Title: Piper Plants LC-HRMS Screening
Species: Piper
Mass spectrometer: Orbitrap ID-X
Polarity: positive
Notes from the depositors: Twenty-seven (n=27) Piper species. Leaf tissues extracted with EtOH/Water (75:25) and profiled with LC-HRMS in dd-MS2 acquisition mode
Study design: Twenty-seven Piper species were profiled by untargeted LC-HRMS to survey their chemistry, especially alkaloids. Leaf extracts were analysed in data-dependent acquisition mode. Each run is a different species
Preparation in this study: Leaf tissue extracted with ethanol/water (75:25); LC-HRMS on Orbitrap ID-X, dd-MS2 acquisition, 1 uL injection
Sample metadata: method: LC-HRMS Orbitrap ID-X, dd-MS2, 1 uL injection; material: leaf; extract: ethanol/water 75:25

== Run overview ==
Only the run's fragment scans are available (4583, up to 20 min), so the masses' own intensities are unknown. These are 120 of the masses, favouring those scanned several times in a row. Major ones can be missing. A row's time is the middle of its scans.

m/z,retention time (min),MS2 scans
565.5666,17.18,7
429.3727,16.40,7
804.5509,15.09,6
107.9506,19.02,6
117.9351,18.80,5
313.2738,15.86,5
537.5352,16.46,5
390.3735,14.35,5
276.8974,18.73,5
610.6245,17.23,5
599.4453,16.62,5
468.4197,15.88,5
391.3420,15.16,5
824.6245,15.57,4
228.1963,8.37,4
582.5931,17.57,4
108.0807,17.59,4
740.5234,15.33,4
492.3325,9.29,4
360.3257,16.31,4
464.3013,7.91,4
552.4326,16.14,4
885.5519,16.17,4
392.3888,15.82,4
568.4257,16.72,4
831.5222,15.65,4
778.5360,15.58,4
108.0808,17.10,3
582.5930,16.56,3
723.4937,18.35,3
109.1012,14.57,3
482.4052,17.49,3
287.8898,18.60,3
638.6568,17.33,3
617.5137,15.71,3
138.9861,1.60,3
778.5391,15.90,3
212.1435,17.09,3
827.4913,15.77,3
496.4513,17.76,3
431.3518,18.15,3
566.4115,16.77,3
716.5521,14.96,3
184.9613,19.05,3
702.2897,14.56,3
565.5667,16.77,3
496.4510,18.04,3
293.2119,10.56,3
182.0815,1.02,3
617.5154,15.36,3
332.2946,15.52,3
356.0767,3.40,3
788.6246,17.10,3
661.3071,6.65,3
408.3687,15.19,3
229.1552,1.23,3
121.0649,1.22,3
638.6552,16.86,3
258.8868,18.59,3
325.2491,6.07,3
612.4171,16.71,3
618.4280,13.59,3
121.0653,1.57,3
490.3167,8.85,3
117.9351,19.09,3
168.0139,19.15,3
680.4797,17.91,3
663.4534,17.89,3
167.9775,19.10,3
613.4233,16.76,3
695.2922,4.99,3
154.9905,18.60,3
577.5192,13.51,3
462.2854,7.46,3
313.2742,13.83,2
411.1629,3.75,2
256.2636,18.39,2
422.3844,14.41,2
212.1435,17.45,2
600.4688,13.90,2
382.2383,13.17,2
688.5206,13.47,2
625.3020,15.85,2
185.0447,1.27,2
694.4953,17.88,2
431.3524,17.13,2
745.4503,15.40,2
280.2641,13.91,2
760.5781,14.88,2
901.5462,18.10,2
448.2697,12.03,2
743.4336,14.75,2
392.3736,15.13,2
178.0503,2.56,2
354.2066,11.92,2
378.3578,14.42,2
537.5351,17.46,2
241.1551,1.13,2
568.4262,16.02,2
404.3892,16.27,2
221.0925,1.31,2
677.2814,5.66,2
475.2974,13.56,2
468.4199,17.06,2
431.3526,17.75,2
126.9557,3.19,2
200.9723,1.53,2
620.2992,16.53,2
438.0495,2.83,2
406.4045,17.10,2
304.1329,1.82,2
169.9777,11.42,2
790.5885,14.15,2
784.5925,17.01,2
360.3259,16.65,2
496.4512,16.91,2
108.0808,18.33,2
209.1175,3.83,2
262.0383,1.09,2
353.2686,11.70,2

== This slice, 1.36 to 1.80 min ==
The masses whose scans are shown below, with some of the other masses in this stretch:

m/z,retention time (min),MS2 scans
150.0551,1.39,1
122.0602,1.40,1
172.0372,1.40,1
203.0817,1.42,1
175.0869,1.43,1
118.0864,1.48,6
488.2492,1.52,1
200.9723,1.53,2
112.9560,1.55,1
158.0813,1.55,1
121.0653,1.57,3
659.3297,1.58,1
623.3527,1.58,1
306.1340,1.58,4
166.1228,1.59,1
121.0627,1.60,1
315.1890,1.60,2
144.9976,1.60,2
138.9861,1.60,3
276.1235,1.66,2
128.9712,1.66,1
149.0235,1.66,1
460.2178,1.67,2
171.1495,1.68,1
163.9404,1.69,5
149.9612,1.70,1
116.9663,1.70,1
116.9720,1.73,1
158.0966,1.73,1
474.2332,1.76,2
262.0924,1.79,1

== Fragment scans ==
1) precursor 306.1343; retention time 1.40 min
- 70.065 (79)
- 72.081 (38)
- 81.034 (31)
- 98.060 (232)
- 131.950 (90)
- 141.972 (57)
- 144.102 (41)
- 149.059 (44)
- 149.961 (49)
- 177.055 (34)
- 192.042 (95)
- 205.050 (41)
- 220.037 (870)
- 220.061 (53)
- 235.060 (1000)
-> Ion formula C16H20NO5+; adduct and structure open.
Annotated peaks:
- 235.060 = C12H11O5+ (C4H9N lost)
- 220.061 = C11H10NO4+ (C5H10O lost)
- 220.037 = C11H8O5+•
- 205.050 = C11H9O4+
- 149.059 = C9H9O2+
- 144.102 = C7H14NO2+
- 98.060 = C5H8NO+
- 70.065 = C4H8N+

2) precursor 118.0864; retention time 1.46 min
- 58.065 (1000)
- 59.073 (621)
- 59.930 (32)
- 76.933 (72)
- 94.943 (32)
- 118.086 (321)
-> Ion formula C5H12NO2+; adduct and structure open.
Annotated peaks:
- 118.086 = C5H12NO2+ (precursor)
- 58.065 = C3H8N+ (C2H4O2 lost)

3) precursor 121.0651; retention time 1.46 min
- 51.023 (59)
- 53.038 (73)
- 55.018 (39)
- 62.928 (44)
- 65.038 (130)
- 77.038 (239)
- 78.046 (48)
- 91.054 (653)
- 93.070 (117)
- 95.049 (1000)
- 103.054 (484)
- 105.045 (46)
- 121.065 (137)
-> Ion formula C8H9O+; adduct and structure open.
Annotated peaks:
- 121.065 = C8H9O+ (precursor)
- 103.054 = C8H7+ (H2O lost)
- 95.049 = C6H7O+ (C2H2 lost)
- 93.070 = C7H9+ (CO lost)
- 91.054 = C7H7+ (CH2O lost)
- 77.038 = C6H5+ (C2H4O lost)
- 65.038 = C5H5+ (C3H4O lost)
- 53.038 = C4H5+ (C4H4O lost)
- 51.023 = C4H3+ (C4H6O lost)

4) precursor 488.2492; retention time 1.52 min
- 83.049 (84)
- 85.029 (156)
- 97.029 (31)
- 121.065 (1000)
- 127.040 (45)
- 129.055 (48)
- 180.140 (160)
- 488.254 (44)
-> Low-mass fragments fit 85.029 C4H5O2+, 83.049 C5H7O+.

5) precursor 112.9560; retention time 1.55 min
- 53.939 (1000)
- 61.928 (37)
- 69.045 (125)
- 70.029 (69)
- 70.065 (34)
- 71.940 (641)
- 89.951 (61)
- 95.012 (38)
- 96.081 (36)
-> Not annotated.

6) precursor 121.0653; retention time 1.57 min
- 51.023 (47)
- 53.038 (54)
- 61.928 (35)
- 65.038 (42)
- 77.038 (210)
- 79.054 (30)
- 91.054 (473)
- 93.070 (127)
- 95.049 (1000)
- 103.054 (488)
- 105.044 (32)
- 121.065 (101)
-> Ion formula C8H9O+; adduct and structure open.
Annotated peaks:
- 121.065 = C8H9O+ (precursor)
- 103.054 = C8H7+ (H2O lost)
- 95.049 = C6H7O+ (C2H2 lost)
- 93.070 = C7H9+ (CO lost)
- 91.054 = C7H7+ (CH2O lost)
- 77.038 = C6H5+ (C2H4O lost)
- 65.038 = C5H5+ (C3H4O lost)
- 53.038 = C4H5+ (C4H4O lost)
- 51.023 = C4H3+ (C4H6O lost)

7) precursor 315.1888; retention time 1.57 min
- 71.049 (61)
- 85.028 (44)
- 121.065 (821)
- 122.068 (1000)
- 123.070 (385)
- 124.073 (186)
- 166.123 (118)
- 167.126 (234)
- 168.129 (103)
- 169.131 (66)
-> Low-mass fragments fit 71.049 C4H7O+.

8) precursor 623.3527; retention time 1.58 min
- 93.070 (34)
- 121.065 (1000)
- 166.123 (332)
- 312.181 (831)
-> Possibly a dimer of the ion at 312.181. Low-mass fragments fit 166.123 C10H16NO+, 121.065 C8H9O+.

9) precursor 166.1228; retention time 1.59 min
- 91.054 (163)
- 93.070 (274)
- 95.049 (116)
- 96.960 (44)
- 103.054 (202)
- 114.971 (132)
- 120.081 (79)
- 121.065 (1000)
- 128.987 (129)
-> Ion formula C10H16NO+; adduct and structure open.
Annotated peaks:
- 121.065 = C8H9O+ (C2H7N lost)
- 120.081 = C8H10N+ (C2H6O lost)
- 103.054 = C8H7+
- 95.049 = C6H7O+ (C4H9N lost)
- 93.070 = C7H9+ (C3H7NO lost)
- 91.054 = C7H7+ (C3H9NO lost)

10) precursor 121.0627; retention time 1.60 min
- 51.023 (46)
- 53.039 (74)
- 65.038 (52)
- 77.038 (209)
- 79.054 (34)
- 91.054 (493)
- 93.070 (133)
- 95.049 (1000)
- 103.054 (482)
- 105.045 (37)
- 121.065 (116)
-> Low-mass fragments fit 103.054 C8H7+, 95.049 C6H7O+, 93.070 C7H9+, 91.054 C7H7+, 77.038 C6H5+, 65.038 C5H5+, 53.039 C4H5+.

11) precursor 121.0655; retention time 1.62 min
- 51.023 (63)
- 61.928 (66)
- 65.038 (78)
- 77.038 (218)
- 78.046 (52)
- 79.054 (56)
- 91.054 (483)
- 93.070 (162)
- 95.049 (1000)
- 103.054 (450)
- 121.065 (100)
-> Ion formula C8H9O+; adduct and structure open.
Annotated peaks:
- 121.065 = C8H9O+ (precursor)
- 103.054 = C8H7+ (H2O lost)
- 95.049 = C6H7O+ (C2H2 lost)
- 93.070 = C7H9+ (CO lost)
- 91.054 = C7H7+ (CH2O lost)
- 79.054 = C6H7+ (C2H2O lost)
- 77.038 = C6H5+ (C2H4O lost)
- 65.038 = C5H5+ (C3H4O lost)
- 51.023 = C4H3+ (C4H6O lost)

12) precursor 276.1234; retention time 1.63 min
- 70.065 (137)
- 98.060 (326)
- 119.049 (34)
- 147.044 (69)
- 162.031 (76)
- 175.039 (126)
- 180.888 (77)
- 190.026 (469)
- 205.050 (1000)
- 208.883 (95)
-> Ion C15H18NO4+, likely [M+H]+ of C15H17NO4; structure open.
Annotated peaks:
- 205.050 = C11H9O4+ (C4H9N lost)
- 190.026 = C10H6O4+•
- 175.039 = C10H7O3+
- 147.044 = C9H7O2+
- 98.060 = C5H8NO+
- 70.065 = C4H8N+
Ranked candidates for C15H17NO4 [M+H]+:
- COc1cc2c(cc1C=CC(=O)N1CCCC1)OCO2: 49%
- COc1cc(C=CC(=O)N2CCCC2)cc2c1OCO2: 5%
- something else: 46%

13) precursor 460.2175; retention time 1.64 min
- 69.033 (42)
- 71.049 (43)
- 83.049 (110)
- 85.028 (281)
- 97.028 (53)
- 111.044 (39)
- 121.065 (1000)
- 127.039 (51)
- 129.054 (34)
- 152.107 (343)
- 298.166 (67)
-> Ion C21H34NO10+, likely [M+H]+ of C21H33NO10; structure open. Class: Organooxygen compounds.
Annotated peaks:
- 152.107 = C9H14NO+
- 127.039 = C6H7O3+
- 121.065 = C8H9O+
- 97.028 = C5H5O2+
- 85.028 = C4H5O2+
- 83.049 = C5H7O+
- 71.049 = C4H7O+
- 69.033 = C4H5O+
Ranked candidates for C21H33NO10 [M+H]+:
- CNCCc1ccc(OC2OC(C)C(O)C(OC3OC(CO)C(O)C(O)C3O)C2O)cc1 (in silico): 12%
- CNCCc1ccc(OC2OC(C)C(OC3OC(CO)C(O)C(O)C3O)C(O)C2O)cc1 (in silico): 5%
- something else: 83%

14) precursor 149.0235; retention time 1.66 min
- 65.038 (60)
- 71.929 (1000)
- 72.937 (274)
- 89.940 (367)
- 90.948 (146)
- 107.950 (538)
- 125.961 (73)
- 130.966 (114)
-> Likely inorganic or metal-containing ion.

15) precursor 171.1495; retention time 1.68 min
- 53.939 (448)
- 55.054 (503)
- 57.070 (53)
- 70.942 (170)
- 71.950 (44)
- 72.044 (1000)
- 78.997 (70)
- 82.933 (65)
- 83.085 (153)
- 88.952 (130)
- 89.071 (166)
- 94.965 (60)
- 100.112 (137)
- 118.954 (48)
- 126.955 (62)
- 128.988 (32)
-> Ion C9H19N2O+, likely [M+H]+ of C9H18N2O; structure open.
Annotated peaks:
- 100.112 = C6H14N+ (C3H5NO lost)
- 89.071 = C3H9N2O+ (C6H10 lost)
- 83.085 = C6H11+ (C3H8N2O lost)
- 72.044 = C3H6NO+ (C6H13N lost)
- 57.070 = C4H9+
- 55.054 = C4H7+
Ranked candidates for C9H18N2O [M+H]+:
- 3-Cyclohexyl-1,1-dimethylurea, CN(C)C(=O)NC1CCCCC1: 31%
- something else: 69%

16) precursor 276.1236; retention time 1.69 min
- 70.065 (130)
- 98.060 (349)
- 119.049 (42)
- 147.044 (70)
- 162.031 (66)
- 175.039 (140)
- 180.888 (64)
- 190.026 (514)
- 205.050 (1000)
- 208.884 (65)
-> Ion C15H18NO4+, likely [M+H]+ of C15H17NO4; structure open.
Annotated peaks:
- 205.050 = C11H9O4+ (C4H9N lost)
- 190.026 = C10H6O4+•
- 175.039 = C10H7O3+
- 147.044 = C9H7O2+
- 119.049 = C8H7O+
- 98.060 = C5H8NO+
- 70.065 = C4H8N+
Ranked candidates for C15H17NO4 [M+H]+:
- COc1cc2c(cc1C=CC(=O)N1CCCC1)OCO2: 49%
- COc1cc(C=CC(=O)N2CCCC2)cc2c1OCO2: 5%
- something else: 46%

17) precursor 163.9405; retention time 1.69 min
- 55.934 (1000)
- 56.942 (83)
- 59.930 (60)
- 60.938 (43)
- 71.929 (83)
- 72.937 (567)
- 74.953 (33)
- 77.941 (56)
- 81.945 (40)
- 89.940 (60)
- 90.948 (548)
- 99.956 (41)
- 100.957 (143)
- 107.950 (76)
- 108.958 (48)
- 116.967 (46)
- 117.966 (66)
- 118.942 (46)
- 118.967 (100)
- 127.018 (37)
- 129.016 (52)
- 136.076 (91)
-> Likely inorganic or metal-containing ion.

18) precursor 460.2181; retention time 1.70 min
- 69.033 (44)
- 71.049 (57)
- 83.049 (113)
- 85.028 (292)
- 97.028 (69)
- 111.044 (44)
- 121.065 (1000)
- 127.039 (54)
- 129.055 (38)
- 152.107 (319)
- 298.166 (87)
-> Ion formula C21H34NO10+; adduct and structure open.
Annotated peaks:
- 152.107 = C9H14NO+
- 127.039 = C6H7O3+
- 121.065 = C8H9O+
- 111.044 = C6H7O2+
- 97.028 = C5H5O2+
- 85.028 = C4H5O2+
- 83.049 = C5H7O+
- 71.049 = C4H7O+
- 69.033 = C4H5O+

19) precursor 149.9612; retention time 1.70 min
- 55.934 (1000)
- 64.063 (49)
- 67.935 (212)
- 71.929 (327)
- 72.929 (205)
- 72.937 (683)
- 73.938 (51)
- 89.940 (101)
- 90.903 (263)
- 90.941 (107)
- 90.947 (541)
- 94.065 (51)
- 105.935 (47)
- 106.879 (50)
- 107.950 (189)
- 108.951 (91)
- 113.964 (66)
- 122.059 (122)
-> Likely inorganic or metal-containing ion.

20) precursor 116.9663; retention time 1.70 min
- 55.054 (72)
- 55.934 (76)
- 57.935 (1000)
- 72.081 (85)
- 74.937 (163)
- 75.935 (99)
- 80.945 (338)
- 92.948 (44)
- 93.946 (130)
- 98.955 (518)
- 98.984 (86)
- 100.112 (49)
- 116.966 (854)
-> Likely inorganic or metal-containing ion.

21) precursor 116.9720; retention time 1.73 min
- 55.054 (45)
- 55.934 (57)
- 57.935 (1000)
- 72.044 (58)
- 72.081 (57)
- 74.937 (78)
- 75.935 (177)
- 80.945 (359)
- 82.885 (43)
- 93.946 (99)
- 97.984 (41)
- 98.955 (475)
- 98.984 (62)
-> Likely inorganic or metal-containing ion.

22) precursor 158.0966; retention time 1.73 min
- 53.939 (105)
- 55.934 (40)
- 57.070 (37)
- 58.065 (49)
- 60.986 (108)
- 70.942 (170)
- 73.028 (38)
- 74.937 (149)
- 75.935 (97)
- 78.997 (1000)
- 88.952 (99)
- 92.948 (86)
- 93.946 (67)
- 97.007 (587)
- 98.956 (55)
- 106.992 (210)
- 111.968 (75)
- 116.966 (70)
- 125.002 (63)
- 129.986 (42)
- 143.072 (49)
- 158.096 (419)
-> Ion formula probably C11H12N+. This spectrum alone may not be enough to confirm it. Some main peaks are unassigned, so the spectrum may be mixed.

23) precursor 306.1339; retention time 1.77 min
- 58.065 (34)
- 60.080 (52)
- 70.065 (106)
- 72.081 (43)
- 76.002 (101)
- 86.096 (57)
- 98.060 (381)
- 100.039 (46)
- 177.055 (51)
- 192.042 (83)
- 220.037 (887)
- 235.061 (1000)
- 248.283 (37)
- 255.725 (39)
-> [M+H]+ of C16H19NO5; a weak lead is COc1c(C=CC(=O)N2CCCC2)cc2c(c1OC)OCO2 or something close to it.
Annotated peaks:
- 235.061 = C12H11O5+ (C4H9N lost)
- 220.037 = C11H8O5+•
- 177.055 = C10H9O3+
- 100.039 = C4H6NO2+
- 98.060 = C5H8NO+
- 86.096 = C5H12N+
- 72.081 = C4H10N+
- 70.065 = C4H8N+
- 60.080 = C3H10N+
Ranked candidates for C16H19NO5 [M+H]+:
- COc1c(C=CC(=O)N2CCCC2)cc2c(c1OC)OCO2: 23%
- COc1cc(C=CC(=O)N2CCCC2)c(OC)c2c1OCO2: 23%
- something else: 54%

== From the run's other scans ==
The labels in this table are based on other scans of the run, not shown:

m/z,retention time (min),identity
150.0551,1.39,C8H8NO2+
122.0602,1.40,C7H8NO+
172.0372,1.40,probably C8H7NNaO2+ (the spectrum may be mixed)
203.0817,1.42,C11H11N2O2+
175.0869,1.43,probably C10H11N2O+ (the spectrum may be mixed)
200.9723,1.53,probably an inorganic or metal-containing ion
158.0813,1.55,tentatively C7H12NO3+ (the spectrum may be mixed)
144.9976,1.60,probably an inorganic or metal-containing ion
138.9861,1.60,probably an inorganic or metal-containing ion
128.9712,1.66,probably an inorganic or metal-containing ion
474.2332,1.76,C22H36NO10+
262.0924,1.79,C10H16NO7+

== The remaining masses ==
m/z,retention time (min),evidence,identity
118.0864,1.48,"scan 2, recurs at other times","C5H12NO2+ (perhaps background, or a peak's tail)"
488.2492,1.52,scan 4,no label
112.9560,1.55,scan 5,no label
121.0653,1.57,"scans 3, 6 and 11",C8H9O+
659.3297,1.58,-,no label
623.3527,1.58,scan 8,no label
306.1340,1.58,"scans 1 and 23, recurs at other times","tentatively COc1c(C=CC(=O)N2CCCC2)cc2c(c1OC)OCO2 or an isomer, C16H19NO5 [M+H]+ (perhaps background, or a peak's tail)"
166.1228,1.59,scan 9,C10H16NO+
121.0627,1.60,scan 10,no label
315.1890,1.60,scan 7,no label
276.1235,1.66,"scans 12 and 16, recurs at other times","probably C15H17NO4 [M+H]+ (perhaps background, or a peak's tail)"
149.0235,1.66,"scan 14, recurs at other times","probably an inorganic or metal-containing ion (perhaps background, or a peak's tail)"
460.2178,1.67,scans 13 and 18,probably C21H33NO10 [M+H]+
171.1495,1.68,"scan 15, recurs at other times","probably C9H18N2O [M+H]+ (perhaps background, or a peak's tail)"
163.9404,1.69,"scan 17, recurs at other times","probably an inorganic or metal-containing ion (perhaps background, or a peak's tail)"
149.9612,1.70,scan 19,probably an inorganic or metal-containing ion
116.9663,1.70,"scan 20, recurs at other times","probably an inorganic or metal-containing ion (perhaps background, or a peak's tail)"
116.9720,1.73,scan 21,probably an inorganic or metal-containing ion
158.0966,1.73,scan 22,tentatively C11H12N+ (the spectrum may be mixed)